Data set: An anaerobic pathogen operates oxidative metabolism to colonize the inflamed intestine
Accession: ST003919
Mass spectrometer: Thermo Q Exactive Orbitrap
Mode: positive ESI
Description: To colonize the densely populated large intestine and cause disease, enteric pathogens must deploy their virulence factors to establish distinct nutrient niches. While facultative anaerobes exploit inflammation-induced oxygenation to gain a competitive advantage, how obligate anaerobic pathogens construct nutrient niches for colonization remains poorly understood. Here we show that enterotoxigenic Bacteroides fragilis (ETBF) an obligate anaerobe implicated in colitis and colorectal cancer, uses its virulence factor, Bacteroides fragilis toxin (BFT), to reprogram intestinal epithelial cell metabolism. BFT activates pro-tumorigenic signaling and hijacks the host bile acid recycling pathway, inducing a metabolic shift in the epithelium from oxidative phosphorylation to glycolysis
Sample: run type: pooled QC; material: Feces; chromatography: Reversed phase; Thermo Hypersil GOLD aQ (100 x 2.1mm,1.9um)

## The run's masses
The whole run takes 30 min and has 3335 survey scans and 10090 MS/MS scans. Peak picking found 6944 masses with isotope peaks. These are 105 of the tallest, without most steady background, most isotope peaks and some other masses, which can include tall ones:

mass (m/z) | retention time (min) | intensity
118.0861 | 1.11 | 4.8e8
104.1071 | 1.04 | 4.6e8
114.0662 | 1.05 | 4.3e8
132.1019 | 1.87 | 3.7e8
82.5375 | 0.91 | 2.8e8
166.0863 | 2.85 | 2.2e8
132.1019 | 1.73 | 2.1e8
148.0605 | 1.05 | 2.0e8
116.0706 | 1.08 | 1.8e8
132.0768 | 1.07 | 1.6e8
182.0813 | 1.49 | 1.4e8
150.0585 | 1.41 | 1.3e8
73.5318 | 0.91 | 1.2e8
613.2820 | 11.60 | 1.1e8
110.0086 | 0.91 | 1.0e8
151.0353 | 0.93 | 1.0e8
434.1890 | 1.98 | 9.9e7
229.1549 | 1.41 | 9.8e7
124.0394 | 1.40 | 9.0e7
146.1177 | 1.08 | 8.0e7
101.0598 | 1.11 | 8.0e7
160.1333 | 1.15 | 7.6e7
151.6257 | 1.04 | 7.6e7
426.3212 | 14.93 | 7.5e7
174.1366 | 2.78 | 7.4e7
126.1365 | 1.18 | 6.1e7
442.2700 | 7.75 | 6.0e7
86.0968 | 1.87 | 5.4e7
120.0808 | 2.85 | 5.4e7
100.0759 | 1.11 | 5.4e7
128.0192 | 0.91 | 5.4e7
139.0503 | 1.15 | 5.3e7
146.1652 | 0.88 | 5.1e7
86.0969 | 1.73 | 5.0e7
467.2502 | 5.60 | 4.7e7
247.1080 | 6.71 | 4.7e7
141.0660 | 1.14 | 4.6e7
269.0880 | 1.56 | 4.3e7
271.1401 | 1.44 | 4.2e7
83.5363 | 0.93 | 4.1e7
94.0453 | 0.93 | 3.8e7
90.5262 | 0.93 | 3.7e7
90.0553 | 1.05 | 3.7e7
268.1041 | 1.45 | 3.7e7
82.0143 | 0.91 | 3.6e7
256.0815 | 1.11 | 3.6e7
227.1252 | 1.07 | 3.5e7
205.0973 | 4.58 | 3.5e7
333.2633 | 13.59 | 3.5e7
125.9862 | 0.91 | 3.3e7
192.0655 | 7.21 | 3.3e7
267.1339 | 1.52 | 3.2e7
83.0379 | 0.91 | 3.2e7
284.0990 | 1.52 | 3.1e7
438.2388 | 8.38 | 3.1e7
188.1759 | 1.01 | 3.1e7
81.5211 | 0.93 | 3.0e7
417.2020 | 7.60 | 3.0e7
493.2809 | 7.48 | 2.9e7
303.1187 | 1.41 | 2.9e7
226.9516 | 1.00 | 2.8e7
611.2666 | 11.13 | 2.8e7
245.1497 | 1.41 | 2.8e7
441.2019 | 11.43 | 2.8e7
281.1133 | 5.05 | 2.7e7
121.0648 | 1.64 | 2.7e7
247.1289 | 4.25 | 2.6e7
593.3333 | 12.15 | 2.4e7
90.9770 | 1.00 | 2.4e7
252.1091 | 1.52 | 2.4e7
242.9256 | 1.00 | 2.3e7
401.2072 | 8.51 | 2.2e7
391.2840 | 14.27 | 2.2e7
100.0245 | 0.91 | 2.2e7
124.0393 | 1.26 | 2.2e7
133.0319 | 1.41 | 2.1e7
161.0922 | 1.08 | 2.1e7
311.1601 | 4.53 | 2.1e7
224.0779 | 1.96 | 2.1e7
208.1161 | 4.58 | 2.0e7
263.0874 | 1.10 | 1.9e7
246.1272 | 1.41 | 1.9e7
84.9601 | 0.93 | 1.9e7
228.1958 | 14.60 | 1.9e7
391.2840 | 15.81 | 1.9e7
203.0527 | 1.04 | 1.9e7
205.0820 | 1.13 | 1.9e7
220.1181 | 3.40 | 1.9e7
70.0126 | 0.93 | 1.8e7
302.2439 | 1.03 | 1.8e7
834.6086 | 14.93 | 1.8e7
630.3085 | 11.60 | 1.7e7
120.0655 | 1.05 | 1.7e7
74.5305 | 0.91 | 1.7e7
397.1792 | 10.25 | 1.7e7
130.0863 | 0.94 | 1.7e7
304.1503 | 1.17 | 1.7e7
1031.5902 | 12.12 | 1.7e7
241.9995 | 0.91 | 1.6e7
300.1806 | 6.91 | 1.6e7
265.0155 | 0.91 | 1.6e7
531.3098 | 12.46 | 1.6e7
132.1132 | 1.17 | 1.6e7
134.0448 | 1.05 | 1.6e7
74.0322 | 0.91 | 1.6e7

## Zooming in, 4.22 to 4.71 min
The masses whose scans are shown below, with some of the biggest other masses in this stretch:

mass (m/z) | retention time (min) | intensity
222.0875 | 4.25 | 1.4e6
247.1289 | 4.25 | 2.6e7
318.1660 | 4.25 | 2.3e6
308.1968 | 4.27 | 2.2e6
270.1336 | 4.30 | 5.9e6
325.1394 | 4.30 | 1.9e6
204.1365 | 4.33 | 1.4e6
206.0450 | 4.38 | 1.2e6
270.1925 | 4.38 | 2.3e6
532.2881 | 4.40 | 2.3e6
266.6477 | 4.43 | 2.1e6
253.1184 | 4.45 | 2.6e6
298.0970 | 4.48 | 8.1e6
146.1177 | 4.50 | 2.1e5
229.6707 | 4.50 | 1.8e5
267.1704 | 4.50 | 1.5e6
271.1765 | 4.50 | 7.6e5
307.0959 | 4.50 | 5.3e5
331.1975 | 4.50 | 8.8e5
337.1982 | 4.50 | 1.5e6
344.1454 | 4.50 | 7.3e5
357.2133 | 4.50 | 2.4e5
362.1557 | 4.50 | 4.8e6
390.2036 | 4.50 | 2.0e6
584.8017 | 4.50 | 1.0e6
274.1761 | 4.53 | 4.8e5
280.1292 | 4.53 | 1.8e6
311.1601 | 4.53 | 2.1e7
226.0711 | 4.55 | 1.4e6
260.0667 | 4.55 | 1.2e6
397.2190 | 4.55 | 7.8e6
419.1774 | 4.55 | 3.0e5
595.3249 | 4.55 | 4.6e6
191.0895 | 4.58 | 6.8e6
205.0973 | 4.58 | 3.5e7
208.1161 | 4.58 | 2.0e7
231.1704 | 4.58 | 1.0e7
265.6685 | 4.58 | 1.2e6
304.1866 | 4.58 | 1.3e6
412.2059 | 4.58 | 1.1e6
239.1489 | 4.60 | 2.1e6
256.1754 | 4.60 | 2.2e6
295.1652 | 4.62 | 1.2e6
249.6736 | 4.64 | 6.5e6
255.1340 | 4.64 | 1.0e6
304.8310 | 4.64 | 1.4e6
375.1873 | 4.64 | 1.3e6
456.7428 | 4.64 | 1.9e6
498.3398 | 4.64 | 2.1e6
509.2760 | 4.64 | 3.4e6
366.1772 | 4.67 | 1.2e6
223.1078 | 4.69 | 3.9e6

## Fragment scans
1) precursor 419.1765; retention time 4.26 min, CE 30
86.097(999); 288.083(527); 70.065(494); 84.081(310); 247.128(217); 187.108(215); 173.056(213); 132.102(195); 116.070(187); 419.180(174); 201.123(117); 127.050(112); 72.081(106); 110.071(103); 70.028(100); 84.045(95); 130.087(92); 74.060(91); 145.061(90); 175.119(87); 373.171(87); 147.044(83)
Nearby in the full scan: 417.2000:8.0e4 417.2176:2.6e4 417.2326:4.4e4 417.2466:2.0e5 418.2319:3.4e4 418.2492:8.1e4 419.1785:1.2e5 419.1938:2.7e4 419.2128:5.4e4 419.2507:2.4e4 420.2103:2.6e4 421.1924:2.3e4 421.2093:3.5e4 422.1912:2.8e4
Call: Ion C16H27N4O9+, likely [M+H]+ of C16H26N4O9; structure open. (p = 0.96) Likely class: Polypeptides.

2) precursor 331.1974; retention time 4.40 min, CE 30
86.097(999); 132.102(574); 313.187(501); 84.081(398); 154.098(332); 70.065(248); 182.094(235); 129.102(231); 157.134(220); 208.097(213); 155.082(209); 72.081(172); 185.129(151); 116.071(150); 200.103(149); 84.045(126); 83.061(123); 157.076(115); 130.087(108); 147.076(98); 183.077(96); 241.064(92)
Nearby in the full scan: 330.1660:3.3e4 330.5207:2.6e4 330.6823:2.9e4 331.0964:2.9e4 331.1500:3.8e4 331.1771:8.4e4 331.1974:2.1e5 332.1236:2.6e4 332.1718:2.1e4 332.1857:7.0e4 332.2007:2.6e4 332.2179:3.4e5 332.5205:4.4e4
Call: Ion C14H27N4O5+, likely [M+H]+ of C14H26N4O5; structure open. (p = 0.98).
Ranked candidates for C14H26N4O5 [M+H]+:
  Gln-Ala-Leu, CC(C)CC(NC(=O)C(C)NC(=O)C(N)CCC(N)=O)C(=O)O: 11%
  something else: 89%

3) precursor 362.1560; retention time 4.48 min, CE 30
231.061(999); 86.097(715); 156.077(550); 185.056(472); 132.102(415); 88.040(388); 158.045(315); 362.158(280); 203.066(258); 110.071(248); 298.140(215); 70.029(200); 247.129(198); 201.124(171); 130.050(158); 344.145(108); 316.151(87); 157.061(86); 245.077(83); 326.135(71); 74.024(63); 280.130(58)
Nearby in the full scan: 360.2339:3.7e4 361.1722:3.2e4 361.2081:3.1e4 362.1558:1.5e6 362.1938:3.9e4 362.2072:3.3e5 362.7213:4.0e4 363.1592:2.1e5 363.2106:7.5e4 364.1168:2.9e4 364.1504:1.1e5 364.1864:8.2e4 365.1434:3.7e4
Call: Assigned product ions: 231.061 C8H11N2O6+, 156.077 C6H10N3O2+, 86.097 C5H12N+. Ion C14H24N3O8+, likely [M+H]+ of C14H23N3O8; structure open. (p = 0.97).
Ranked candidates for C14H23N3O8 [M+H]+:
  Asp-Asp-Ile, CCC(C)C(NC(=O)C(CC(=O)O)NC(=O)C(N)CC(=O)O)C(=O)O: 12%
  Asp-Asp-Leu, CC(C)CC(NC(=O)C(CC(=O)O)NC(=O)C(N)CC(=O)O)C(=O)O: 11%
  something else: 77%

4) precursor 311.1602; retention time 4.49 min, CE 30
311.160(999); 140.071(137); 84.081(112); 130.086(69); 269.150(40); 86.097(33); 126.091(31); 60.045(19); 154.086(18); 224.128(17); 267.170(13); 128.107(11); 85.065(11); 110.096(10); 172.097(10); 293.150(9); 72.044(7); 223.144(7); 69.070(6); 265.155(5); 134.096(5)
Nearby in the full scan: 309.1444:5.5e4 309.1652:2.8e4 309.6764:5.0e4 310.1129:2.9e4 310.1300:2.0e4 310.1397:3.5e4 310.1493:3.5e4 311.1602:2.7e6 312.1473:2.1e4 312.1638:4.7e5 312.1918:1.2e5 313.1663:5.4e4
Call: Fragments: 269.150 C13H21N2O4+, 140.071 C7H10NO2+, 130.086 C6H12NO2+, 84.081 C5H10N+. Ion C15H23N2O5+, likely [M+H]+ of C15H22N2O5; structure open. (p = 0.98).
Ranked candidates for C15H22N2O5 [M+H]+:
  COc1cn(CCCCC(NC(C)=O)C(=O)O)c(C)cc1=O (in silico): 7%
  CCc1c(O)c(=O)ccn1CCCCC(NC(C)=O)C(=O)O (in silico): 3%
  something else: 90%

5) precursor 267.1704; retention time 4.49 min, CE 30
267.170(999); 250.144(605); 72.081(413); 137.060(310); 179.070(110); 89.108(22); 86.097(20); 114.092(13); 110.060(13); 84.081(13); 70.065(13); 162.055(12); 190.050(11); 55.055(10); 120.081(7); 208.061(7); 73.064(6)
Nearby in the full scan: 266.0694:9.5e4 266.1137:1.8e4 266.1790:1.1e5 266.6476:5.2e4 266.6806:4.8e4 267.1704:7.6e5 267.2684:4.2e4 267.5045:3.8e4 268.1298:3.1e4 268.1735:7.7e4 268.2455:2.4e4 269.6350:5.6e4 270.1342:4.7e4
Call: Losses from the precursor: NH3 to 250.144. Likely COc1cc(CCC(=O)NCCCCN)ccc1O (C14H22N2O3, [M+H]+). (p = 0.77). Likely class: Phenols.
Ranked candidates for C14H22N2O3 [M+H]+:
  COc1cc(CCC(=O)NCCCCN)ccc1O: 77%
  something else: 23%

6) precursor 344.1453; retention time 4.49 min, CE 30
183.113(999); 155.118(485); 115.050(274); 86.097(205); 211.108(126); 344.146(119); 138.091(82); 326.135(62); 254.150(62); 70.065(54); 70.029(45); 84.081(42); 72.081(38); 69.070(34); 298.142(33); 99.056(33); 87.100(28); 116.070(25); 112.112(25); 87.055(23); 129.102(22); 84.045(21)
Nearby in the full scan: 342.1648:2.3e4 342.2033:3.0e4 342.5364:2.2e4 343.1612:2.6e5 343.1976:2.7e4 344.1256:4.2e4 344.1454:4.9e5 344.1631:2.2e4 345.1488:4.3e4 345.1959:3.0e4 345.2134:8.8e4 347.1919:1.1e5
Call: The ion is C14H22N3O7+. This ion alone may not settle the call. (p = 0.94)

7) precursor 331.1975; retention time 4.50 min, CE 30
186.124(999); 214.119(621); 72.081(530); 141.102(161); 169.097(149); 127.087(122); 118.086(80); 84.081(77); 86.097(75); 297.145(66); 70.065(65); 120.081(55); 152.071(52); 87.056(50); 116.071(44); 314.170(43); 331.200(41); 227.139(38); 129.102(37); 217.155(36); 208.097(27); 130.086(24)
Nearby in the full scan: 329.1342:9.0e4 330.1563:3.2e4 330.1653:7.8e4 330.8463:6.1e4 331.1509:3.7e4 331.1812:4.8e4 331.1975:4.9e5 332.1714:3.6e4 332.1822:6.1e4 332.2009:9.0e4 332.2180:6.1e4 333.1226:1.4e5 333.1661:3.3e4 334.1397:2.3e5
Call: [M+H]+ of C14H26N4O5; a weak lead is Asn-Val-Val, CC(C)C(NC(=O)C(NC(=O)C(N)CC(N)=O)C(C)C)C(=O)O or something close to it. (p = 0.52) Likely class: Polypeptides.

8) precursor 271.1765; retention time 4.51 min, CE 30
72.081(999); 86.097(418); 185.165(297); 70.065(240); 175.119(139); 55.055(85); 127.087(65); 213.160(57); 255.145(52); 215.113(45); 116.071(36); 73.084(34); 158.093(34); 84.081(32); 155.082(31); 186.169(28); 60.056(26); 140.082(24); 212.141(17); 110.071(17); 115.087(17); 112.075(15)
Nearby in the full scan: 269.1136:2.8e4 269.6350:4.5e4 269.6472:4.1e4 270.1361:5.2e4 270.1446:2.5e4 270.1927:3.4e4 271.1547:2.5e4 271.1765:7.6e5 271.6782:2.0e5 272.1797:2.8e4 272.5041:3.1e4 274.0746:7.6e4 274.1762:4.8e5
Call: Assigned ions: 185.165 C10H21N2O+, 175.119 C6H15N4O2+, 86.097 C5H12N+, 72.081 C4H10N+, 70.065 C4H8N+, 55.055 C4H7+. Tentative composition C12H23N4O3+. (p = 0.81)

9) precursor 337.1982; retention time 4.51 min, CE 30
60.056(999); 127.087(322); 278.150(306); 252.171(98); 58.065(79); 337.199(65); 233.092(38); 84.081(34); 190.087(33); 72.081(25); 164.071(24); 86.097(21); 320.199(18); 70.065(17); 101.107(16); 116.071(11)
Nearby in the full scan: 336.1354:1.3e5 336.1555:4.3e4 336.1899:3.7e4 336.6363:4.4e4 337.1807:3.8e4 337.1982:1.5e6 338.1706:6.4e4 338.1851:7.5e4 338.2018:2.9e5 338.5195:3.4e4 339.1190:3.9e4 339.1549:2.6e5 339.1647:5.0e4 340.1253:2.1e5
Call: Small ions: 127.087 C6H11N2O+, 58.065 C3H8N+. Candidate ion formulas, none certain: C15H25N6O3+ 0.59. If right, neutral C15H24N6O3, [M+H]+.

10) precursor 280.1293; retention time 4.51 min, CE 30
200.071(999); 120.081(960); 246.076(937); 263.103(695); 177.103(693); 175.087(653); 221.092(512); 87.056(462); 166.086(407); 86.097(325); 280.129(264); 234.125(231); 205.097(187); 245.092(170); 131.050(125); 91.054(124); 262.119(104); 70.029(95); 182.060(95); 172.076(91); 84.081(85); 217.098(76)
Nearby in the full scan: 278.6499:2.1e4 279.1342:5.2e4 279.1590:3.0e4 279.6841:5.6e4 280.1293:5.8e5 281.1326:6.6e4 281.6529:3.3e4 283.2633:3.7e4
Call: Fragment formulas: 263.103 C13H15N2O4+, 200.071 C12H10NO2+, 177.103 C10H13N2O+, 120.081 C8H10N+. C13H17N3O4, seen as [M+H]+. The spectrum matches asparaginyl-phenylalanine, NC(=O)CC(N)C(=O)NC(Cc1ccccc1)C(=O)O (MSI level 2).

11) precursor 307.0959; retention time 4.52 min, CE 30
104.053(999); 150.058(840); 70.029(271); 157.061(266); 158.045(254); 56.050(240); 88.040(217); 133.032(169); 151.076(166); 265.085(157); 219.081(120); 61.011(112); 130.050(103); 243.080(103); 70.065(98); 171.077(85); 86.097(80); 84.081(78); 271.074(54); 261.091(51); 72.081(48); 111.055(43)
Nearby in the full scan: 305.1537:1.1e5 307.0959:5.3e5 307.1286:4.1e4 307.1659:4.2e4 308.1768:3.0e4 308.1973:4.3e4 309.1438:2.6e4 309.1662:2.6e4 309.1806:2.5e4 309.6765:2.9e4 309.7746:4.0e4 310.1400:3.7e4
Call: Losses from the precursor: C2H2O to 265.085, CH2O2 + H2O to 243.080. Assigned ions: 150.058 C5H12NO2S+, 104.053 C4H10NS+, 70.029 C3H4NO+. [M+H]+ of C11H18N2O6S; a weak lead is CSCCC(NC(=O)C(CC(=O)O)NC(C)=O)C(=O)O or something close to it. (p = 0.65) Likely class: Carboxylic acids and derivatives.

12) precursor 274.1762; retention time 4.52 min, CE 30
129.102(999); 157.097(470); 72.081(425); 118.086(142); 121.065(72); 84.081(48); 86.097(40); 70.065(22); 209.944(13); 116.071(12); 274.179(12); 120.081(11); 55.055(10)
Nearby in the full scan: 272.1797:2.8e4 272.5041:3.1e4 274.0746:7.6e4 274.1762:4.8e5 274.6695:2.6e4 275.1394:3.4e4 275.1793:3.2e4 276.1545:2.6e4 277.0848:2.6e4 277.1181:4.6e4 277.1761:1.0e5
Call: Ion C12H24N3O4+, likely [M+H]+ of C12H23N3O4; structure open. (p = 0.99).
Ranked candidates for C12H23N3O4 [M+H]+:
  Gly-Val-Val, CC(C)C(NC(=O)C(NC(=O)CN)C(C)C)C(=O)O: 45%
  Val-Gly-Val, CC(C)C(N)C(=O)NCC(=O)NC(C(=O)O)C(C)C: 5%
  something else: 50%

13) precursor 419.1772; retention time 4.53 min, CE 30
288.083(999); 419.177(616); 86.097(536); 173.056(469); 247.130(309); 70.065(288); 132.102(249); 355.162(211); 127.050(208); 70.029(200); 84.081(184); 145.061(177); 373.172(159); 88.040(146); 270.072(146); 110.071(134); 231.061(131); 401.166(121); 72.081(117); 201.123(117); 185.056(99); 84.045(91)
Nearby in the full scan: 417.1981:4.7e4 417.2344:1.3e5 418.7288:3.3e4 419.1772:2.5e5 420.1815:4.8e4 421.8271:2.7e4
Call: Ion C16H27N4O9+, likely [M+H]+ of C16H26N4O9; structure open. (p = 0.99) Likely class: Polypeptides.

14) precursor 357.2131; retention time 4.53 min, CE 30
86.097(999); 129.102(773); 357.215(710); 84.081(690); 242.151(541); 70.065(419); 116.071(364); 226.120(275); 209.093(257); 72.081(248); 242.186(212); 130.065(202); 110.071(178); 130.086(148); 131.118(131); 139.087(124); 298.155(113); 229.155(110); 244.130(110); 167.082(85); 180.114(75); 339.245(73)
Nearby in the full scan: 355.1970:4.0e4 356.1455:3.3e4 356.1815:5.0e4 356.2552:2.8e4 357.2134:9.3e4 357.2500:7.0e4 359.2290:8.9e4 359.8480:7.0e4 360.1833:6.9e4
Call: Fragments: 129.102 C6H13N2O+, 86.097 C5H12N+. Ion C16H29N4O5+, likely [M+H]+ of C16H28N4O5; structure open. (p = 0.97) Likely class: Carboxylic acids and derivatives.

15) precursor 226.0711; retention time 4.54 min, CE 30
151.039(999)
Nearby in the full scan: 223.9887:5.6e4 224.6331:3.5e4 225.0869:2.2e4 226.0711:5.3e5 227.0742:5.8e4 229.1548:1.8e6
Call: Losses from the precursor: C2H5NO2 to 151.039. Tentative composition C10H12NO5+. A better scan would help confirm this. (p = 0.79)

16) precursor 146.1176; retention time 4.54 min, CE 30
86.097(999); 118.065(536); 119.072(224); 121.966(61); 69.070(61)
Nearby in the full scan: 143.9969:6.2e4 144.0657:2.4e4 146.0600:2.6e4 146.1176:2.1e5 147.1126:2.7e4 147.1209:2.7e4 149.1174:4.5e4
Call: The ion is C7H16NO2+. (p = 0.99) Likely class: Carboxylic acids and derivatives.

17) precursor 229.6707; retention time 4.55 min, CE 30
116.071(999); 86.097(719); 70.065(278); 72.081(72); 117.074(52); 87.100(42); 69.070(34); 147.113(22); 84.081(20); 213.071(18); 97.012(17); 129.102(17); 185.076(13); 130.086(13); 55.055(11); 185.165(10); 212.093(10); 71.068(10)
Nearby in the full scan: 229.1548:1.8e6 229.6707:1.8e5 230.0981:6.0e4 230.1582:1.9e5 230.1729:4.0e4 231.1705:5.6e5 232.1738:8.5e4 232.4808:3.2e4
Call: No annotation. The spectrum may be mixed.

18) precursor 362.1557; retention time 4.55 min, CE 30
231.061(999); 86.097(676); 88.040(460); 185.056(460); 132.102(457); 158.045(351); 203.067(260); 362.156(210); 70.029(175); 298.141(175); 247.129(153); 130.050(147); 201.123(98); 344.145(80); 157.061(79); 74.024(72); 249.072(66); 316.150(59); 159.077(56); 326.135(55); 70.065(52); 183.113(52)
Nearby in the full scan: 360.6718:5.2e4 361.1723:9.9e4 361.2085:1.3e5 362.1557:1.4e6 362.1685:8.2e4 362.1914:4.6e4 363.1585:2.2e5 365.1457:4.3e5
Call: Ion C14H24N3O8+, likely [M+H]+ of C14H23N3O8; structure open. (p = 0.98).
Ranked candidates for C14H23N3O8 [M+H]+:
  Asp-Asp-Ile, CCC(C)C(NC(=O)C(CC(=O)O)NC(=O)C(N)CC(=O)O)C(=O)O: 12%
  Asp-Asp-Leu, CC(C)CC(NC(=O)C(CC(=O)O)NC(=O)C(N)CC(=O)O)C(=O)O: 11%
  something else: 77%

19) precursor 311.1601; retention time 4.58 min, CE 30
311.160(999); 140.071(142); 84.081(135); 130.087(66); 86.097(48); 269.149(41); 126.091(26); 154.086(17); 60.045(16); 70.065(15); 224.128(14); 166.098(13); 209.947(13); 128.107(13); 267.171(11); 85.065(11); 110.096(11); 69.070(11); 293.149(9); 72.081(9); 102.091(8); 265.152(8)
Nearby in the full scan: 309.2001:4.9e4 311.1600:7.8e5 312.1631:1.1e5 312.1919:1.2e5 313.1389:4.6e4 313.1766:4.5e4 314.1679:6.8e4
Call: Assigned ions: 140.071 C7H10NO2+, 130.087 C6H12NO2+, 86.097 C5H12N+, 84.081 C5H10N+. Ion C15H23N2O5+, likely [M+H]+ of C15H22N2O5; structure open. (p = 0.96).
Ranked candidates for C15H22N2O5 [M+H]+:
  COc1cn(CCCCC(NC(C)=O)C(=O)O)c(C)cc1=O (in silico): 7%
  CCc1c(O)c(=O)ccn1CCCCC(NC(C)=O)C(=O)O (in silico): 3%
  something else: 90%

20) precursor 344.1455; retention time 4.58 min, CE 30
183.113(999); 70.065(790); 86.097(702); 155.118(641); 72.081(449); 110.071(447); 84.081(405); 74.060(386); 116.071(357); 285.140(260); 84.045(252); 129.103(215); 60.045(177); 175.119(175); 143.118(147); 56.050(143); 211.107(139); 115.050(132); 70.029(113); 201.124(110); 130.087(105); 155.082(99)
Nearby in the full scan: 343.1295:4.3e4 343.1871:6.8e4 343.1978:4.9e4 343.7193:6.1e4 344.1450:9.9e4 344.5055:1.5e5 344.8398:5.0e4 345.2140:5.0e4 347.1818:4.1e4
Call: The ion is C14H22N3O7+. This ion alone may not settle the call. (p = 0.97)

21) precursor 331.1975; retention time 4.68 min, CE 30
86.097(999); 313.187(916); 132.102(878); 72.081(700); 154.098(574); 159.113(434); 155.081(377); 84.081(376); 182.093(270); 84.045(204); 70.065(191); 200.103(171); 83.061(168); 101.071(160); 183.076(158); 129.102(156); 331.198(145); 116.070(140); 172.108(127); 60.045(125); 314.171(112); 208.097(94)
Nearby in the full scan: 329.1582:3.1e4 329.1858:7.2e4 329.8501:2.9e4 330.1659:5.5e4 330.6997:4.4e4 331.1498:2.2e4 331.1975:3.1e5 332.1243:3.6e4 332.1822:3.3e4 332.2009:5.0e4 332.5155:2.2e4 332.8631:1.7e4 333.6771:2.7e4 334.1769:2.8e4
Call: Ion C14H27N4O5+, likely [M+H]+ of C14H26N4O5; structure open. (p = 1.00).
Ranked candidates for C14H26N4O5 [M+H]+:
  Gln-Ala-Leu, CC(C)CC(NC(=O)C(C)NC(=O)C(N)CCC(N)=O)C(=O)O: 11%
  something else: 89%

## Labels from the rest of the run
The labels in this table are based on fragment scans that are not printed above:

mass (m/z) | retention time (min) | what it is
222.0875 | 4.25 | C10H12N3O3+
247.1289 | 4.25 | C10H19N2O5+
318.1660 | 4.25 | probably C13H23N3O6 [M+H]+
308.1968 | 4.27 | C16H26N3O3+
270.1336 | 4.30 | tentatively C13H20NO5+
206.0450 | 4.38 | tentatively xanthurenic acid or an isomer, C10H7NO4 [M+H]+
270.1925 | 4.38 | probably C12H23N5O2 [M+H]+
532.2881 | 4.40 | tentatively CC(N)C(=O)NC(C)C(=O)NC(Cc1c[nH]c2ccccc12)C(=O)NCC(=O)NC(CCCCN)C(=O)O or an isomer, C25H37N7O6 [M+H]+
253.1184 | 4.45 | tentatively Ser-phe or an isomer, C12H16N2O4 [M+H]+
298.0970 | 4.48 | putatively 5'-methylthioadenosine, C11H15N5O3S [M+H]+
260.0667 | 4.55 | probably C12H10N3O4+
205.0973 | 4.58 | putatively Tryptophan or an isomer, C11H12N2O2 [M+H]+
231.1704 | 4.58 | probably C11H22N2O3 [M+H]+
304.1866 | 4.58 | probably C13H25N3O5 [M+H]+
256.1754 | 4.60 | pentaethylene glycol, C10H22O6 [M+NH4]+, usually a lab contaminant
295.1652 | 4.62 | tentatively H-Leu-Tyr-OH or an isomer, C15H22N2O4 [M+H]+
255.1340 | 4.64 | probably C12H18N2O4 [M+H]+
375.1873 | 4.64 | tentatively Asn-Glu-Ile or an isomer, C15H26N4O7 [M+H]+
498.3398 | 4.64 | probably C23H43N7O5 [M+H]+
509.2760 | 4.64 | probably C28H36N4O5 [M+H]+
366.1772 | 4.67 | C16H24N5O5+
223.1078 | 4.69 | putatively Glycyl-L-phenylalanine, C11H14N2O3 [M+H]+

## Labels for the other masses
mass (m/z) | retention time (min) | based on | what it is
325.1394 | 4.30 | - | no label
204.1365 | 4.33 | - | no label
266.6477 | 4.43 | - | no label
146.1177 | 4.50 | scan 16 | C7H16NO2+
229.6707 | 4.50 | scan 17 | no label
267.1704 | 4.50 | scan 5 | likely COc1cc(CCC(=O)NCCCCN)ccc1O, C14H22N2O3 [M+H]+
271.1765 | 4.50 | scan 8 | tentatively C12H23N4O3+
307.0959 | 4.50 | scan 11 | tentatively CSCCC(NC(=O)C(CC(=O)O)NC(C)=O)C(=O)O or an isomer, C11H18N2O6S [M+H]+
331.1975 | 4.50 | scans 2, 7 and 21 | tentatively Asn-Val-Val or an isomer, C14H26N4O5 [M+H]+
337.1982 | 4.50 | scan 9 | no label
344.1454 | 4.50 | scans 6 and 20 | probably C14H22N3O7+
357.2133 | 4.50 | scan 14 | probably C16H28N4O5 [M+H]+
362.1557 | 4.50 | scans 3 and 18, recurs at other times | probably C14H23N3O8 [M+H]+ (perhaps background, or a peak's tail)
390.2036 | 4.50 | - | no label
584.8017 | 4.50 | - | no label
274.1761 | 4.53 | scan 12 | probably C12H23N3O4 [M+H]+
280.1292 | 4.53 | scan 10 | putatively asparaginyl-phenylalanine, C13H17N3O4 [M+H]+
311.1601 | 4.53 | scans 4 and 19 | probably C15H22N2O5 [M+H]+
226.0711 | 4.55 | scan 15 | tentatively C10H12NO5+
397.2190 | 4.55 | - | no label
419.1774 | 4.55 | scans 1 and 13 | probably C16H26N4O9 [M+H]+
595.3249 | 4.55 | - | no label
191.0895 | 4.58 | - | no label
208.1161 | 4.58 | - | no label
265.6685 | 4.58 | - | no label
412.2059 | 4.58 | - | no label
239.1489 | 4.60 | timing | probably [M+H]+ of the molecule that gives 256.1754 (pentaethylene glycol), usually a lab contaminant
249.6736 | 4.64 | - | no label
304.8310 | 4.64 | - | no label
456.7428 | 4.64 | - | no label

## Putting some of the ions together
- At 4.60 min, 2 masses probably come from one molecule, pentaethylene glycol (C10H22O6), usually a lab contaminant: 256.1754 [M+NH4]+ and 239.1489 [M+H]+.